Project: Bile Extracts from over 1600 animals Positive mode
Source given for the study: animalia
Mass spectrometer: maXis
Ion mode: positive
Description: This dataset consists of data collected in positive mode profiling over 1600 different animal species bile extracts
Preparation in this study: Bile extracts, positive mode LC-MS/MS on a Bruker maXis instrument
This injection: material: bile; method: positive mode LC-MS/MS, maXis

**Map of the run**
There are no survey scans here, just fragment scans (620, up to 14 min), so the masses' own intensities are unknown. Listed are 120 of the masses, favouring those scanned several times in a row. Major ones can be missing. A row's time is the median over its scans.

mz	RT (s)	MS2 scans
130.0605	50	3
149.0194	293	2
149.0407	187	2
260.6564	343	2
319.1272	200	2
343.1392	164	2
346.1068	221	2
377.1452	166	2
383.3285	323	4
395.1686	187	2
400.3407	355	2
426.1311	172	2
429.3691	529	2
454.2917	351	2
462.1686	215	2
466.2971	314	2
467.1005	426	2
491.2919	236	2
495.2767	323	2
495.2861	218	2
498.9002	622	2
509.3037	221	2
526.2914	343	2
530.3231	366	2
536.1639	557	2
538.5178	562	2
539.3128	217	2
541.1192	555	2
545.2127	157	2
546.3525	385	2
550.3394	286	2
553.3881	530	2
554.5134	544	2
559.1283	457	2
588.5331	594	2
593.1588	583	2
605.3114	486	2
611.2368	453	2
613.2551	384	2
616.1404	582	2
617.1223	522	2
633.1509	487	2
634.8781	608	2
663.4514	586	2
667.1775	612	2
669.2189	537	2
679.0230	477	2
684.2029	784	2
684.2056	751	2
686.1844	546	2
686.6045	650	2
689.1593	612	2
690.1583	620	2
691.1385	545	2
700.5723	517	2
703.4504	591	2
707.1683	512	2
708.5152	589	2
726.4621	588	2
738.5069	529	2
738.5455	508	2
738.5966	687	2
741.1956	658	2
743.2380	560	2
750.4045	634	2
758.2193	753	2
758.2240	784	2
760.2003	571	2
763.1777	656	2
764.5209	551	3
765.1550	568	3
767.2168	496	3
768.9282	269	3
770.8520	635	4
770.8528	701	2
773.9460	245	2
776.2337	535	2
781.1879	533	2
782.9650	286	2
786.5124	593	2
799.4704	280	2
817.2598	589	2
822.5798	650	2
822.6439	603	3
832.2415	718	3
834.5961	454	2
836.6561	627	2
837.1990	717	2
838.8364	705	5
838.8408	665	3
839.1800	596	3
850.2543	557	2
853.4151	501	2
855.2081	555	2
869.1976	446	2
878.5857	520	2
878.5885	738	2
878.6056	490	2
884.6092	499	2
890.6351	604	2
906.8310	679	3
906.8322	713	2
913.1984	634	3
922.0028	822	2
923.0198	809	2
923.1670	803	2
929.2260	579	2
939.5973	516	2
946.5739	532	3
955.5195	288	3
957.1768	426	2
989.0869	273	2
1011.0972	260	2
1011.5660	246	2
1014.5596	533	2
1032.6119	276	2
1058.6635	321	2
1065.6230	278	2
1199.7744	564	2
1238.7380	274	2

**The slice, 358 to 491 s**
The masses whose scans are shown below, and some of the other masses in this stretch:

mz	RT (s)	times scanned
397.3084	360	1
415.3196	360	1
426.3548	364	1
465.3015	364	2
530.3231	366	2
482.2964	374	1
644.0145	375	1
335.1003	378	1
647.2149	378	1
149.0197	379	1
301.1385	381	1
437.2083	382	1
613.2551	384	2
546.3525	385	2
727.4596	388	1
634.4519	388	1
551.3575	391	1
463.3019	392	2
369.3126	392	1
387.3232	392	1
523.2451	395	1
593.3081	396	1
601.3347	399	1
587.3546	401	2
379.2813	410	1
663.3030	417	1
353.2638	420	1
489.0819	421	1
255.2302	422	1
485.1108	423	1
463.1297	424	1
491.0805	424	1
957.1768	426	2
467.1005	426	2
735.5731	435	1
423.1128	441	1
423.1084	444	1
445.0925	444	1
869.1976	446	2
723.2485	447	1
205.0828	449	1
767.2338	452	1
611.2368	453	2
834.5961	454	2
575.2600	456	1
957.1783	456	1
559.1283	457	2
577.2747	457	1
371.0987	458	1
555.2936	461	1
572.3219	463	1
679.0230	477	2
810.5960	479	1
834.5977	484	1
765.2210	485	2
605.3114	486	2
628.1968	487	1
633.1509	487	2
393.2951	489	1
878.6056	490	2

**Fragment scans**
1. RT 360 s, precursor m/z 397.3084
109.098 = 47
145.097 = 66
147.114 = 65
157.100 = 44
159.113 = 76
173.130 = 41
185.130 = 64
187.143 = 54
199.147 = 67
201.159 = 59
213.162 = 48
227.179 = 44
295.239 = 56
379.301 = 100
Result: Composition C27H41O2+; not identified further. Much of the strong signal is not assigned to this ion.

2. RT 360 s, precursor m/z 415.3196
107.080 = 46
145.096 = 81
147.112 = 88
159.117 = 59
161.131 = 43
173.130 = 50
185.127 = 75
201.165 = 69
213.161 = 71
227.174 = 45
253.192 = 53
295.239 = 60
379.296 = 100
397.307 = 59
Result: Composition C27H43O3+; not identified further. Much of the strong signal is not assigned to this ion.

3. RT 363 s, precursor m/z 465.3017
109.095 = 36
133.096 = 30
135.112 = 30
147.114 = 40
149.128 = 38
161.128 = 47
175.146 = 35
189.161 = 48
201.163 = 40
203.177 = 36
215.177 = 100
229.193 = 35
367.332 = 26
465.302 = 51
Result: Composition C27H45O4S+; not identified further. Much of the strong signal is not assigned to this ion.

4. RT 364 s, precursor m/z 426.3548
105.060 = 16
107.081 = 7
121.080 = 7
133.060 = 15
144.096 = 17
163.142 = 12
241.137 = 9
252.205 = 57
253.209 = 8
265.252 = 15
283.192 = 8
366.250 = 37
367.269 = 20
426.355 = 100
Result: Composition C25H48NO4+; not identified further. This scan alone may not settle the call. Much of the strong signal is not assigned to this ion.

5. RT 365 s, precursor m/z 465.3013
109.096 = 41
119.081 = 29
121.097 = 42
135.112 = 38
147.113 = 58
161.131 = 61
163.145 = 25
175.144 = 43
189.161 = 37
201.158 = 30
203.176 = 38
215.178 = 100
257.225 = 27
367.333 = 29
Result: Composition C27H45O4S+; not identified further. Much of the strong signal is not assigned to this ion.

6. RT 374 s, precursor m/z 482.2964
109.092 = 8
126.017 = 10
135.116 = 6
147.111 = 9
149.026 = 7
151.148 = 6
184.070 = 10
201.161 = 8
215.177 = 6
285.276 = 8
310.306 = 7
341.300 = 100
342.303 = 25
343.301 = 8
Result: By mass alone: 151.148 C11H19+, 147.111 C6H15N2O2+. No formula scored well. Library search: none.

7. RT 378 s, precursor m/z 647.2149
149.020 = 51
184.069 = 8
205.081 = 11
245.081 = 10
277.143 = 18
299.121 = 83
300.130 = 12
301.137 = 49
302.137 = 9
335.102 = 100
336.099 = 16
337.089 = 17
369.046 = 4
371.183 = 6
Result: Ion C32H42Cl2NaO8+, likely [2M+Na]+ of C16H21ClO4; structure open. Class: Benzene and substituted derivatives. Another ion of the same compound would help confirm this.
Assigned peaks: 149.020 = C6H6NaO3+ | 299.121 = C19H20ClO+ | 301.137 = C19H22ClO+

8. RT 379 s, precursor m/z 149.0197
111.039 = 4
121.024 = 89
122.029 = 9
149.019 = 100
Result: Precursor loses CO to 121.024. Ranked ion formulas (unconfirmed): C3H5N2O5+, score 0.10. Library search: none.

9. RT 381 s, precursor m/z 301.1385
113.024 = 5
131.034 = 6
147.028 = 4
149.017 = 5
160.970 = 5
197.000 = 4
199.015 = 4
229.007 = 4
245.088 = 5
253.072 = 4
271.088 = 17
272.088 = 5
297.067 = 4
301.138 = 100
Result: Tentative composition C16H22NaO4+. This scan alone may not settle the call.

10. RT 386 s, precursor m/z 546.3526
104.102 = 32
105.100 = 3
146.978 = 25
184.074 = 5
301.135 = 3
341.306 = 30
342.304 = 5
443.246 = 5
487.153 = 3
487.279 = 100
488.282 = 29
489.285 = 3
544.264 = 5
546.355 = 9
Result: Probably LPC 18:0, C26H54NO7P, as [M+Na]+.
Assigned peaks: 341.306 = C21H41O3+ | 487.279 = C23H45NaO7P+ (C3H9N lost) | 546.355 = C26H54NNaO7P+ (precursor)

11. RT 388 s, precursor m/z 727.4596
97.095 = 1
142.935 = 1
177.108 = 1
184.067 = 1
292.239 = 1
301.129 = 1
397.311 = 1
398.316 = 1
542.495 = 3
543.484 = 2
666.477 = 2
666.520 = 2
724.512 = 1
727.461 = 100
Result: Tentative composition C37H68NaO12+. Another ion of the same compound would help confirm this.

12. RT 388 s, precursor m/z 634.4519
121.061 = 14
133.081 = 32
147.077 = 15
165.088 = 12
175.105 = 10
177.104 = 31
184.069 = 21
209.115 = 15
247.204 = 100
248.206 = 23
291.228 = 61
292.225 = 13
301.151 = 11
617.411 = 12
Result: Composition C33H64NO10+; not identified further. This scan alone may not settle the call. Much of the strong signal is not assigned to this ion.

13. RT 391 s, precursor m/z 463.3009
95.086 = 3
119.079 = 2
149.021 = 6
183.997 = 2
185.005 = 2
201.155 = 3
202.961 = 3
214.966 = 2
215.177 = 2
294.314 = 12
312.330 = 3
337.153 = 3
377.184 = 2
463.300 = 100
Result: Composition C25H44NaO6+; not identified further. Another ion of the same compound would help confirm this.

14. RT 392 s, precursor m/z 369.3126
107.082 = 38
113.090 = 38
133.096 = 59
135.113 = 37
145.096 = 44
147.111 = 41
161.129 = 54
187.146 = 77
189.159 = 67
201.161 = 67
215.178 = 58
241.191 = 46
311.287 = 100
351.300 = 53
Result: Composition C26H41O+; not identified further. This scan alone may not settle the call. Much of the strong signal is not assigned to this ion.

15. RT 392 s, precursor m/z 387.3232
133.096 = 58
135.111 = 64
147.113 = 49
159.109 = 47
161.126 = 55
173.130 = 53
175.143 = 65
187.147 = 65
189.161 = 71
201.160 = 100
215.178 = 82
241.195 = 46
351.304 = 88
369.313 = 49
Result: Tentative composition C26H43O2+. Much of the strong signal is not assigned to this ion.

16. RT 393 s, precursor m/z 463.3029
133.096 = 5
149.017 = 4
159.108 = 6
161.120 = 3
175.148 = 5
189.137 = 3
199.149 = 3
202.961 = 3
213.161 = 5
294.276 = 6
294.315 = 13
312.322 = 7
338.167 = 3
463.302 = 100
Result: Composition C25H44NaO6+; not identified further. Another ion of the same compound would help confirm this.

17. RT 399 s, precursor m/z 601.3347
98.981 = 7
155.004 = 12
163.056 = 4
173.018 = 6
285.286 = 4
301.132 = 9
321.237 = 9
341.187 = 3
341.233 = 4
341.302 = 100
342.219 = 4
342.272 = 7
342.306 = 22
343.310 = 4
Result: Probably LPI 18:0, C27H53O12P, as [M+H]+. This scan alone may not settle the call.
Assigned peaks: 341.233 = C19H33O5+ | 341.302 = C21H41O3+

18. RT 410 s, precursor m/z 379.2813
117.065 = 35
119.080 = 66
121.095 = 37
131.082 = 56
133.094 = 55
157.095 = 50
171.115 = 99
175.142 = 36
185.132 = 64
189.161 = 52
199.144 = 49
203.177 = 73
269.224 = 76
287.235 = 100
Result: Composition C23H39O4+; not identified further. This scan alone may not settle the call. Much of the strong signal is not assigned to this ion.

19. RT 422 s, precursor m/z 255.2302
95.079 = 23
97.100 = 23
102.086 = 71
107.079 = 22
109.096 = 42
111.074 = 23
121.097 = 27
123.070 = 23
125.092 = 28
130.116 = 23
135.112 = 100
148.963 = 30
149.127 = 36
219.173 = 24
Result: Composition C16H31O2+; not identified further. This scan alone may not settle the call. Much of the strong signal is not assigned to this ion.

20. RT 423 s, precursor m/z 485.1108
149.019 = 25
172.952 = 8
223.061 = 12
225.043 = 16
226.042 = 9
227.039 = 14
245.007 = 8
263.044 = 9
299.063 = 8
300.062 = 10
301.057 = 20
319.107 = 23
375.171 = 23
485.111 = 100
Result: Likely siloxane background ion.

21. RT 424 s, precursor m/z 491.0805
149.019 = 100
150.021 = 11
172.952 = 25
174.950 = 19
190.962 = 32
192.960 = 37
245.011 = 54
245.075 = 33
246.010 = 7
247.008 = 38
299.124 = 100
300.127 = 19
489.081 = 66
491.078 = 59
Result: Ion C23H24Cl2NaO6+, likely [M+Na]+ of C23H24Cl2O6; structure open. What was isolated is the M+2 isotope of that ion.

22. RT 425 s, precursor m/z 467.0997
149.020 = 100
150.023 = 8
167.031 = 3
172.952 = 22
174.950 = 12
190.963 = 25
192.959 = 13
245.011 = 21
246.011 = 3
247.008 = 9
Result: Composition C23H25Cl2O6+; not identified further. Another ion of the same compound would help confirm this. Much of the strong signal is not assigned to this ion.

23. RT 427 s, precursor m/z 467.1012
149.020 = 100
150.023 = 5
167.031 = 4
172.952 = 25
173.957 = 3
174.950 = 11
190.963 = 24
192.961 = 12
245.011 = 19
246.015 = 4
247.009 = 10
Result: Composition C23H25Cl2O6+; not identified further. Another ion of the same compound would help confirm this.

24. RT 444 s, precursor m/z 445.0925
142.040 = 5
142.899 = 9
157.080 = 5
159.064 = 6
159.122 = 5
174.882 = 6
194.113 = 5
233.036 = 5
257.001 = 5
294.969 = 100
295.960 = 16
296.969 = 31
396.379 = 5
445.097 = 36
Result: Ranked ion formulas (unconfirmed): C17H21N2O10S+, score 0.13. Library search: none.

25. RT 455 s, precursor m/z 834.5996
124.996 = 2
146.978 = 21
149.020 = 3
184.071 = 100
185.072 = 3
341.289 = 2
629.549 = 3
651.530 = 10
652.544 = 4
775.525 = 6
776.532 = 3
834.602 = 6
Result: Composition C48H85NO8P+; not identified further. This scan alone may not settle the call.

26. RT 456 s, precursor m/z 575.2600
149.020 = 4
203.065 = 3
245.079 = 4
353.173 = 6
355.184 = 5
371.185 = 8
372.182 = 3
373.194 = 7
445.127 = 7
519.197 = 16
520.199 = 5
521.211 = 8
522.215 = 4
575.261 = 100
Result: Precursor loses C4H8 to 519.197, C8H13NO5 to 372.182. No formula scored well. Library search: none.

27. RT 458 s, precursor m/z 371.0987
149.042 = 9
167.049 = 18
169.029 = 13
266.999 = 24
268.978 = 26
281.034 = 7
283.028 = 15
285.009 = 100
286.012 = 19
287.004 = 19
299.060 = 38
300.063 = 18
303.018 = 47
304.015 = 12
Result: Likely siloxane background ion.

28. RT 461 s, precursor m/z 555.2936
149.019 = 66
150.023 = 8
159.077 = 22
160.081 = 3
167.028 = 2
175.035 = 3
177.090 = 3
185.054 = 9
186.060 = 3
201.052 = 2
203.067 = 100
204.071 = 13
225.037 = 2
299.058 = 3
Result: Tentative composition C27H48NaO8S+. This scan alone may not settle the call.
Assigned peaks: 149.019 = C6H6NaO3+ | 159.077 = C9H12NaO+ | 203.067 = C10H12NaO3+

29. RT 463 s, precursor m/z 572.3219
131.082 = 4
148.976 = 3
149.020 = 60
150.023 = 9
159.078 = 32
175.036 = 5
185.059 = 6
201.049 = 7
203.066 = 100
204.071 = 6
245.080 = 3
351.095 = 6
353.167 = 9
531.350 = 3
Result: Tentative composition C32H46NO8+. Another ion of the same compound would help confirm this. Much of the strong signal is not assigned to this ion.

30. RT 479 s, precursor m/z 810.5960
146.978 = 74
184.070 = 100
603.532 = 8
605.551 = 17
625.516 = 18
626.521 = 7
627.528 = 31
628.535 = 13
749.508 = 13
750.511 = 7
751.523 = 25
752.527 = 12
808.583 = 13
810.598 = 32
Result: Composition C46H85NO8P+; not identified further.

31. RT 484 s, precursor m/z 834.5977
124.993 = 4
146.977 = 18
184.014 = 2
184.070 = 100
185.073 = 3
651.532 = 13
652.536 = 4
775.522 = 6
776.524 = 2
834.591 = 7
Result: Composition C48H85NO8P+; not identified further.

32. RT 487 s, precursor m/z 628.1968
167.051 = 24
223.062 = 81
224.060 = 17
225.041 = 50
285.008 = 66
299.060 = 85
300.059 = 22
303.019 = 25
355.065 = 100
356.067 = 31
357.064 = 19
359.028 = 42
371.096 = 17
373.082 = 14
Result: Likely siloxane background ion.

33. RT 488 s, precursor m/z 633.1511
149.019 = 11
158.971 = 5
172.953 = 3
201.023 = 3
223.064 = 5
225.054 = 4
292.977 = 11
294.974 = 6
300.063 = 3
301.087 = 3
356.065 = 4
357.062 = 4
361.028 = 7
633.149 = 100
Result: Likely siloxane background ion. This scan alone may not settle the call.

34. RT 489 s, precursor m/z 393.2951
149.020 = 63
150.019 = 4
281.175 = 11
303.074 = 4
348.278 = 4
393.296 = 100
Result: Ion C22H42NaO4+, likely [M+Na]+ of C22H42O4; structure open. This scan alone may not settle the call.
Candidates for C22H42O4 [M+Na]+, with the chance of each: Dioctyl adipate, CCCCCCCCOC(=O)CCCCC(=O)OCCCCCCCC, p=29% | Di(2-ethylhexyl) adipate, CCCCC(CC)COC(=O)CCCCC(=O)OCC(CC)CCCC, p=8% | something else, p=63%

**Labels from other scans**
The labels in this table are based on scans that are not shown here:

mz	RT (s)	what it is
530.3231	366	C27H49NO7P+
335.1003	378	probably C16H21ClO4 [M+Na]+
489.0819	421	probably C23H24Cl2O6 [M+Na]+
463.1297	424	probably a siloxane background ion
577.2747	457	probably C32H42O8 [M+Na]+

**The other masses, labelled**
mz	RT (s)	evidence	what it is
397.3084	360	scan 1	probably C27H41O2+ (the spectrum may be mixed)
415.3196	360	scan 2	probably C27H43O3+ (the spectrum may be mixed)
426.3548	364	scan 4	probably C25H48NO4+ (the spectrum may be mixed)
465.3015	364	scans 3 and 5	probably C27H45O4S+ (the spectrum may be mixed)
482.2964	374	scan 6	not assigned
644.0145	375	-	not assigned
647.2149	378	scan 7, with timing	probably [2M+Na]+ of the molecule that gives 335.1003 (C16H21ClO4)
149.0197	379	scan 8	not assigned
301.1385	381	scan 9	tentatively C16H22NaO4+
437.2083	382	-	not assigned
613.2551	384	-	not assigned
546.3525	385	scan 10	likely LPC 18:0, C26H54NO7P [M+Na]+
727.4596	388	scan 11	tentatively C37H68NaO12+
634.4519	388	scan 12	probably C33H64NO10+ (the spectrum may be mixed)
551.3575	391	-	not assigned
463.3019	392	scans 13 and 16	probably C25H44NaO6+
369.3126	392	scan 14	probably C26H41O+ (the spectrum may be mixed)
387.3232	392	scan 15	tentatively C26H43O2+ (the spectrum may be mixed)
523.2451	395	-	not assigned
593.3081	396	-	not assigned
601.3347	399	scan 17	likely LPI 18:0, C27H53O12P [M+H]+
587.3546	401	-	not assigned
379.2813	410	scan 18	probably C23H39O4+ (the spectrum may be mixed)
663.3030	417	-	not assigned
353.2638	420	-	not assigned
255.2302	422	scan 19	probably C16H31O2+ (the spectrum may be mixed)
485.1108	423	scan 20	probably a siloxane background ion
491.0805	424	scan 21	perhaps an isotope peak of C23H24Cl2NaO6+
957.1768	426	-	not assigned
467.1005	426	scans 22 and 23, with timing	probably [M+H]+ of the molecule that gives 489.0819 (C23H24Cl2O6)
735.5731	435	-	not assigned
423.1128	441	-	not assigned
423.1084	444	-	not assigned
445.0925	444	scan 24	not assigned
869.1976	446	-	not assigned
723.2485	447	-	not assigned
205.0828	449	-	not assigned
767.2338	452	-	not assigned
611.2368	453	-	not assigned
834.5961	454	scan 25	probably C48H85NO8P+
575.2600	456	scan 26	not assigned
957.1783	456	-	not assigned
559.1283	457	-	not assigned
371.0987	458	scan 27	probably a siloxane background ion
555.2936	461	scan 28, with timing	tentatively C27H48NaO8S+, though it may just be [M+H]+ of the molecule that gives 577.2747 (C32H42O8)
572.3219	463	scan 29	tentatively C32H46NO8+ (the spectrum may be mixed)
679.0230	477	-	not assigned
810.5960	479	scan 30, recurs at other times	probably C46H85NO8P+ (perhaps background, or a peak's tail)
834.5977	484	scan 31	probably C48H85NO8P+
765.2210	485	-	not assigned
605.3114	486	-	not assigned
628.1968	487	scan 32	probably a siloxane background ion
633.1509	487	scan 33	probably a siloxane background ion
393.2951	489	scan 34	probably C22H42O4 [M+Na]+
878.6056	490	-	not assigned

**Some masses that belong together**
- At 378 s, 2 masses probably come from one molecule, C16H21ClO4: 335.1003 [M+Na]+ and 647.2149 [2M+Na]+.
- At 421 s, 2 masses probably come from one molecule, C23H24Cl2O6: 489.0819 [M+Na]+ and 467.1005 [M+H]+.